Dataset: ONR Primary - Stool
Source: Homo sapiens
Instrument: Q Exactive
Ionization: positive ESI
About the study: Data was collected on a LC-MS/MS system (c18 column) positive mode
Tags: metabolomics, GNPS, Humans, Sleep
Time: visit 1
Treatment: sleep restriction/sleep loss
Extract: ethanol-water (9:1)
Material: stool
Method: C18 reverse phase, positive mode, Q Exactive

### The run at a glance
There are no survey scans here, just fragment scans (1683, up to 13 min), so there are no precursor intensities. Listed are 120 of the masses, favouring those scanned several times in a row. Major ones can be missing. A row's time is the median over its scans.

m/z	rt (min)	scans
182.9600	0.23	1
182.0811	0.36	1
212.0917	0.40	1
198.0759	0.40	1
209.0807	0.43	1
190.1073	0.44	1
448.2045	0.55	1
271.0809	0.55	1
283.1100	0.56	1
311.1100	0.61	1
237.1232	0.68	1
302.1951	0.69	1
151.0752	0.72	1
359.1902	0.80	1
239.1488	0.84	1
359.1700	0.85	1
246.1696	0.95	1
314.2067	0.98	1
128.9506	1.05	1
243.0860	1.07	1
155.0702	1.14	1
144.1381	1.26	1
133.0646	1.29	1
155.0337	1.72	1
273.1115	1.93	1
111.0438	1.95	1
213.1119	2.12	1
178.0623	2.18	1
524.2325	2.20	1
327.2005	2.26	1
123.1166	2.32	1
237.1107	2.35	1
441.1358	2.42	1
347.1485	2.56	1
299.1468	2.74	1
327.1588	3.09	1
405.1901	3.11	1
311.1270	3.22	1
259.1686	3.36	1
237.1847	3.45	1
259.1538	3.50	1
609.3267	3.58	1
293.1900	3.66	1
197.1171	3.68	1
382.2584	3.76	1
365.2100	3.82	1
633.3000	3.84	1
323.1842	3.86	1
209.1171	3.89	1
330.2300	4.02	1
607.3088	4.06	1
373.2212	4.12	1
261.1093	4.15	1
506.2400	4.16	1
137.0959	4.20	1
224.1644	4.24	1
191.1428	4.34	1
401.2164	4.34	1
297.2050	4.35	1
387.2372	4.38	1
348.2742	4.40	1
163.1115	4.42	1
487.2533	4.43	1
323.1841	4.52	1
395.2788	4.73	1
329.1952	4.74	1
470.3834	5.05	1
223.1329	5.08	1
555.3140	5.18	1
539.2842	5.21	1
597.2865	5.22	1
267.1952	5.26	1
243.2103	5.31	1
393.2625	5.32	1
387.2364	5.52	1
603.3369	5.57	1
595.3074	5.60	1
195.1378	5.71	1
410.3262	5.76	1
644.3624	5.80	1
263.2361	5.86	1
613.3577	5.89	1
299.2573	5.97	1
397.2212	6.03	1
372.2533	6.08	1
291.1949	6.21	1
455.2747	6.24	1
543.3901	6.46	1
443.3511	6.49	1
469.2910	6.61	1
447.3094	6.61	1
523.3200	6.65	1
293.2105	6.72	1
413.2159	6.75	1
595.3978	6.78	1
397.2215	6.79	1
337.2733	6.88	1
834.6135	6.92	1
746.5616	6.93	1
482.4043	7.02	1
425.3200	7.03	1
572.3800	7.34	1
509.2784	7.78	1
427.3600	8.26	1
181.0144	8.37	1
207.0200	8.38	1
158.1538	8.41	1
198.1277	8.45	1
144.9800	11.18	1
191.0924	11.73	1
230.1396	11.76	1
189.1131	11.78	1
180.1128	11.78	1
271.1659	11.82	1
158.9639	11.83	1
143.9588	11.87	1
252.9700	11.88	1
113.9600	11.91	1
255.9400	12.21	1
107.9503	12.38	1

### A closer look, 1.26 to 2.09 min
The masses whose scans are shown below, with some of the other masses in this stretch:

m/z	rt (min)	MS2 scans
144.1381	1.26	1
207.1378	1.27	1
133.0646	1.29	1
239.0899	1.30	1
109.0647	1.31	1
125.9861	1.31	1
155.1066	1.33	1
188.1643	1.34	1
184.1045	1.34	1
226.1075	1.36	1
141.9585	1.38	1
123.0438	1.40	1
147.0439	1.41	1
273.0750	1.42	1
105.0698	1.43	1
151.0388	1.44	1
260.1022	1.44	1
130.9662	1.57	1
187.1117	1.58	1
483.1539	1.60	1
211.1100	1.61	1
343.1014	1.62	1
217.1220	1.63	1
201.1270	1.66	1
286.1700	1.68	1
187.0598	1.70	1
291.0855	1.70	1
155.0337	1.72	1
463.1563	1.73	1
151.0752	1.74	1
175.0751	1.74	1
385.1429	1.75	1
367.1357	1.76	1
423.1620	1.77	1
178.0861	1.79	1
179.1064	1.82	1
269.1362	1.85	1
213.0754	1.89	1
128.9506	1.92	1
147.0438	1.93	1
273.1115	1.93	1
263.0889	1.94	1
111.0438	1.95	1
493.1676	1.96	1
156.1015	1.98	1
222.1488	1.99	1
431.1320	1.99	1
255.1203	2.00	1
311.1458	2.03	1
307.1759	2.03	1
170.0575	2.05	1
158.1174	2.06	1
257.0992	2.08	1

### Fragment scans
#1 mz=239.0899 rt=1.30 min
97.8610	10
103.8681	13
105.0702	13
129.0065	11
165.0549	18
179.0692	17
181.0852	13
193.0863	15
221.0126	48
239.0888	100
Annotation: Precursor loses C2H4O2 to 179.0692. By mass alone: 105.0702 C8H9+.

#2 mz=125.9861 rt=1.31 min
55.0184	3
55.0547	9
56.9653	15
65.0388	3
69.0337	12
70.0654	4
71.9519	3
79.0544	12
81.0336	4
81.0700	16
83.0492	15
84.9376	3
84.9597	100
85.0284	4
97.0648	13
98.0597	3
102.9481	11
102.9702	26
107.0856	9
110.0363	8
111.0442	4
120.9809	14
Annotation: Likely inorganic or metal-containing ion. A better scan would help confirm this. Estimated probability 0.78.

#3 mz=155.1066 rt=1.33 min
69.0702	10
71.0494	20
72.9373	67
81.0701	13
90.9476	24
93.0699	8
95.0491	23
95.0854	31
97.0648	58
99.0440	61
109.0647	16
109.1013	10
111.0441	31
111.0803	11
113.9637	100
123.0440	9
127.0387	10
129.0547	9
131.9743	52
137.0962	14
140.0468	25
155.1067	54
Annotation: Likely formula C9H14O2 ([M+H]+, ion C9H15O2+). Estimated probability 0.85.
Peaks: 69.0702 C5H9+ loss of C4H6O2; 71.0494 C4H7O+ loss of C5H8O; 81.0701 C6H9+ loss of C3H6O2; 93.0699 C7H9+ loss of C2H6O2; 95.0491 C6H7O+ loss of C3H8O; 95.0854 C7H11+ loss of C2H4O2; 97.0648 C6H9O+ loss of C3H6O; 99.0440 C5H7O2+ loss of C4H8; 109.0647 C7H9O+ loss of C2H6O; 109.1013 C8H13+ loss of CH2O2; 111.0441 C6H7O2+ loss of C3H8; 111.0803 C7H11O+ loss of C2H4O; 137.0962 C9H13O+ loss of H2O; 155.1067 precursor

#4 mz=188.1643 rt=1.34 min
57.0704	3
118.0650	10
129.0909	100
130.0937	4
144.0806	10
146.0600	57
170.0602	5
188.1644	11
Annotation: Likely formula C10H22NO2 ([M]+, ion C10H22NO2+). Estimated probability 0.83. Class: Organonitrogen compounds. A better scan would help confirm this.
Structure candidates for C10H22NO2 [M]+, most likely first: trimethyl-[2-(3-methylbutanoyloxy)ethyl]azanium, CC(C)CC(=O)OCC[N+](C)(C)C 33%; trimethyl(2-pentanoyloxyethyl)azanium, CCCCC(=O)OCC[N+](C)(C)C 5%; none of these 62%
Peaks: 129.0909 C7H13O2+ loss of C3H9N; 188.1644 precursor

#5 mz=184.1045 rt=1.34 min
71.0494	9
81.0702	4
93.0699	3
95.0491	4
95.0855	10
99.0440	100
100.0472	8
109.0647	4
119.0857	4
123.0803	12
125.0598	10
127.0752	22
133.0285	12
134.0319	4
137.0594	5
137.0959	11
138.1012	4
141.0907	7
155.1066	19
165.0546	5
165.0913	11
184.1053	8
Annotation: The ion is C10H15O3+. What was isolated is the M+1 isotope of that ion. Estimated probability 0.98.

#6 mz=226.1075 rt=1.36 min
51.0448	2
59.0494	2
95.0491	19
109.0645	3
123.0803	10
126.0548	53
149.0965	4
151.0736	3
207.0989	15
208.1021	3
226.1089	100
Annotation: Ranked ion formulas (unconfirmed): C11H16NO4+, score 0.71. Assuming C11H16NO4+: assigned ions: 149.0965 C10H13O+, 126.0548 C6H8NO2+, 123.0803 C8H11O+, 109.0645 C7H9O+, 95.0491 C6H7O+, 59.0494 C3H7O+.

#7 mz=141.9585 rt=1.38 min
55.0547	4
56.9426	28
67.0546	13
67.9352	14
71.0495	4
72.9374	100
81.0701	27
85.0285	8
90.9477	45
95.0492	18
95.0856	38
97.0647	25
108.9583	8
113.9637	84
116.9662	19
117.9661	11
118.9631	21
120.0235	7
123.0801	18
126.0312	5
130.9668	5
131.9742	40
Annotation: Reads as iron adduct ion (FeC3H4NO2+). Estimated probability 0.97.

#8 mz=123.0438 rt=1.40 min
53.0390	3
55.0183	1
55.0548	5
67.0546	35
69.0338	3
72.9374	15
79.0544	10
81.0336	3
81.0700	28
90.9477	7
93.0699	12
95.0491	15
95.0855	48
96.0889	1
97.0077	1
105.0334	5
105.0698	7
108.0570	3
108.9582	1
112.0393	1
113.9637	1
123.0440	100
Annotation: Likely formula C7H6O2 ([M+H]+, ion C7H7O2+).

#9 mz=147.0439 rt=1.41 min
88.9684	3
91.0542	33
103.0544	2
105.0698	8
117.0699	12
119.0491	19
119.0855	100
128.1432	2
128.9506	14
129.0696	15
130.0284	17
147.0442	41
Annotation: The ion is C9H7O2+.

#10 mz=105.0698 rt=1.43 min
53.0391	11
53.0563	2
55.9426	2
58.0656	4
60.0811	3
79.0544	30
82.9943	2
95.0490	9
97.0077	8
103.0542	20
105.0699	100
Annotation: The ion is C8H9+. A better scan would help confirm this.

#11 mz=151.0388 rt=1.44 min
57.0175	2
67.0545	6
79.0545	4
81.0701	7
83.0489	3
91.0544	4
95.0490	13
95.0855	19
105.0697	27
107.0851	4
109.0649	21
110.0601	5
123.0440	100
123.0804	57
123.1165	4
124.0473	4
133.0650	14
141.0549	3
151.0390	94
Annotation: The ion is C8H7O3+.

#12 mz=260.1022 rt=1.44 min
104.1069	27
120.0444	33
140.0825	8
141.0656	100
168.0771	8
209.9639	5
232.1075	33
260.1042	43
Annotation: Tentative composition C13H14N3O3+. Estimated probability 0.60.
Peaks: 120.0444 C7H6NO+ loss of C6H8N2O2; 140.0825 C6H10N3O+ loss of C7H4O2; 141.0656 C6H9N2O2+ loss of C7H5NO; 168.0771 C7H10N3O2+ loss of C6H4O; 232.1075 C12H14N3O2+ loss of CO; 260.1042 precursor

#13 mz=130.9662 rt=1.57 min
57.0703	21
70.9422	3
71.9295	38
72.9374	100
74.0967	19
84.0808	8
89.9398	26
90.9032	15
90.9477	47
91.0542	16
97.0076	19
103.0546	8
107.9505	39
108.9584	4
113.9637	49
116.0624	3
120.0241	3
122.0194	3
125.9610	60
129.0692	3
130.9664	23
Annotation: Likely inorganic or metal-containing ion. Estimated probability 0.80.

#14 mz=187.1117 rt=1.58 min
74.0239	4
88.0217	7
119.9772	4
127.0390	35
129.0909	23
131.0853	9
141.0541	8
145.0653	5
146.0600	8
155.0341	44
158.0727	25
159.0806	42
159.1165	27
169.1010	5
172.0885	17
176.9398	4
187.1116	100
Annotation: Tentative composition C13H15O+. Estimated probability 0.51.
Peaks: 131.0853 C10H11+ loss of C3H4O; 145.0653 C10H9O+ loss of C3H6; 158.0727 C11H10O+•; 159.0806 C11H11O+ loss of C2H4; 159.1165 C12H15+ loss of CO; 169.1010 C13H13+ loss of H2O; 172.0885 C12H12O+•; 187.1116 precursor

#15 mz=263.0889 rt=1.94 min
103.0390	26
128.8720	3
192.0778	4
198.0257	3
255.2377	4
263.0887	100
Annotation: Tentative composition C12H16NaO5+. Estimated probability 0.54.
Peaks: 103.0390 C4H7O3+ loss of C8H9NaO2; 192.0778 C11H12O3+•; 263.0887 precursor

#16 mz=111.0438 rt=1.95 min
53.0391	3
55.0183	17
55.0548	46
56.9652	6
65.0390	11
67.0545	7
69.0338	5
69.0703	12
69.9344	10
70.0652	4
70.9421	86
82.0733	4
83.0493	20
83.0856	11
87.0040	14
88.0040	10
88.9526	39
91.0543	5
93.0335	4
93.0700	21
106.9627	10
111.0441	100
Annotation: Tentative composition C6H7O2+. May be an in-source fragment.

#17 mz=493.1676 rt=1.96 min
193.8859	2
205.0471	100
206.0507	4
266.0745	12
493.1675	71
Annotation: Tentative composition C22H30NaO11+. A better scan would help confirm this. Estimated probability 0.73.
Structure candidates for C22H30O11 [M+Na]+, most likely first: COc1cc(C(O)C(CO)Oc2c(OC)cc(C(O)C(O)CO)cc2OC)cc(OC)c1O (in silico) 10%; none of these 90%
Peaks: 205.0471 C9H10NaO4+; 493.1675 precursor

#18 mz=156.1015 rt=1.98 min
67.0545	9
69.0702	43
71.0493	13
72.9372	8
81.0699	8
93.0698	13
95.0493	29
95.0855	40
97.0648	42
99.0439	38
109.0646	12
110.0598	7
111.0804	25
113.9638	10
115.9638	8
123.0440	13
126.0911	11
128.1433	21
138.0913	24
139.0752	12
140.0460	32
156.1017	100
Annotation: The ion is C8H14NO2+. A better scan would help confirm this. Estimated probability 0.96.
Peaks: 67.0545 C5H7+ loss of C3H7NO2; 69.0702 C5H9+ loss of C3H5NO2; 71.0493 C4H7O+ loss of C4H7NO; 81.0699 C6H9+ loss of C2H5NO2; 93.0698 C7H9+ loss of CH5NO2; 95.0493 C6H7O+ loss of C2H7NO; 95.0855 C7H11+ loss of CH3NO2; 97.0648 C6H9O+ loss of C2H5NO; 99.0439 C5H7O2+ loss of C3H7N; 109.0646 C7H9O+ loss of CH5NO; 110.0598 C6H8NO+ loss of C2H6O; 111.0804 C7H11O+ loss of CH3NO; 126.0911 C7H12NO+ loss of CH2O; 138.0913 C8H12NO+ loss of H2O; 139.0752 C8H11O2+ loss of NH3; 156.1017 precursor

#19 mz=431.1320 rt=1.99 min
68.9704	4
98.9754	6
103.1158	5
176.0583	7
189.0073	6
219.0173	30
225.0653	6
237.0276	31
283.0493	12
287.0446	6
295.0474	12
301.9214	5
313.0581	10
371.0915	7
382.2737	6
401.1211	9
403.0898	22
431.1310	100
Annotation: Tentative composition C20H24NaO9+. Another ion of the same compound would help confirm this.

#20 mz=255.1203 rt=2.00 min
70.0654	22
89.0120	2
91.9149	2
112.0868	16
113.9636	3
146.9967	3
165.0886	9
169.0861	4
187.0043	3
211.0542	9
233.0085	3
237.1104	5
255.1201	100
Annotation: Precursor loses H2O to 237.1104. By mass alone: 112.0868 C5H10N3+, 70.0654 C4H8N+. Often a marker: 70.0654 (proline immonium); isomers are possible.

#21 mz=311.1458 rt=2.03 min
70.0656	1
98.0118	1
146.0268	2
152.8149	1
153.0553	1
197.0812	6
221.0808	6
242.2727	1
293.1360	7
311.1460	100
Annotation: Precursor loses H2O to 293.1360. By mass alone: 70.0656 C4H8N+. Often a marker: 70.0656 (proline immonium); isomers are possible.

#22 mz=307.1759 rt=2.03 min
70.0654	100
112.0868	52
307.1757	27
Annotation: Tentative composition C15H23N4O3+. Estimated probability 0.63.
Peaks: 70.0654 C4H8N+; 112.0868 C5H10N3+ loss of C10H13NO3; 307.1757 precursor

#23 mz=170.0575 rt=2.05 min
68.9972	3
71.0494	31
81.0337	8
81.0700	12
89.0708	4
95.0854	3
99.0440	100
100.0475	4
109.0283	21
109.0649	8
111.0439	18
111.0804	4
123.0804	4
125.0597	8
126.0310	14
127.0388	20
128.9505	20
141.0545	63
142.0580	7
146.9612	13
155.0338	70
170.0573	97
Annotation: By mass alone: 155.0338 C7H7O4+, 141.0545 C7H9O3+, 127.0388 C6H7O3+, 125.0597 C7H9O2+, 111.0439 C6H7O2+, 109.0649 C7H9O+, 109.0283 C6H5O2+, 99.0440 C5H7O2+, 81.0337 C5H5O+, 71.0494 C4H7O+.

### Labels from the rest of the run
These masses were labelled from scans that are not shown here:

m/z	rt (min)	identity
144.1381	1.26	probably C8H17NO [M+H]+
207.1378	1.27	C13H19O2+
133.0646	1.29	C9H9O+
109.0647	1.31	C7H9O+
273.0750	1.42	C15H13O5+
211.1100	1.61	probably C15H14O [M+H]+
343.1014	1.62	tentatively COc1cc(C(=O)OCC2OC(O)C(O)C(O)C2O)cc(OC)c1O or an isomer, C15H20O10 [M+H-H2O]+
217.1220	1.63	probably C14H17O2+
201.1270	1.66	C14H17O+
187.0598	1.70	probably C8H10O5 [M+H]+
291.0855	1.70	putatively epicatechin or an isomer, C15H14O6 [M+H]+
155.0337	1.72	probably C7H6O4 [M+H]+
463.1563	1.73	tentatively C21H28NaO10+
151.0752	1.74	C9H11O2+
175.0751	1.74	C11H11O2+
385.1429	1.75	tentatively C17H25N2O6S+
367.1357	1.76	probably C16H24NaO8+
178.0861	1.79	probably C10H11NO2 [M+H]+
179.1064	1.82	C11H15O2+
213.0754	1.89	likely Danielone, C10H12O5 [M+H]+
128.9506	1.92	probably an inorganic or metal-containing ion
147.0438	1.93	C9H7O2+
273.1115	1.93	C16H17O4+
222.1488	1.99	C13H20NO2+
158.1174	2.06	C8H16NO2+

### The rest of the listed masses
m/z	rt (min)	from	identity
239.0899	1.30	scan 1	not assigned
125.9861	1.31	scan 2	probably an inorganic or metal-containing ion
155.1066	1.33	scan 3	probably C9H14O2 [M+H]+
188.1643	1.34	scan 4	probably C10H22NO2 [M]+
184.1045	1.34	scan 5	perhaps an isotope peak of C10H15O3+
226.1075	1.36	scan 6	not assigned
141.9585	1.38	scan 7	probably an iron adduct ion
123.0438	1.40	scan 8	probably C7H6O2 [M+H]+
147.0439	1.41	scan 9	probably C9H7O2+
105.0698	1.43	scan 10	probably C8H9+
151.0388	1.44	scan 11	probably C8H7O3+
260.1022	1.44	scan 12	tentatively C13H14N3O3+
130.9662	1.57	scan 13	probably an inorganic or metal-containing ion
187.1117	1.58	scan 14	tentatively C13H15O+
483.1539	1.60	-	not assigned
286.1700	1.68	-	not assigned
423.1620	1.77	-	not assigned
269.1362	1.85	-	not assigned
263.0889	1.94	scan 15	tentatively C12H16NaO5+
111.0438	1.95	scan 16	tentatively C6H7O2+
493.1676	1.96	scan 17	tentatively C22H30NaO11+
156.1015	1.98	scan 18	probably C8H14NO2+
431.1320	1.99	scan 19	tentatively C20H24NaO9+
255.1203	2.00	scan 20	not assigned
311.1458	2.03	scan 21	not assigned
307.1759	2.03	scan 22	tentatively C15H23N4O3+
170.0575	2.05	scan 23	not assigned
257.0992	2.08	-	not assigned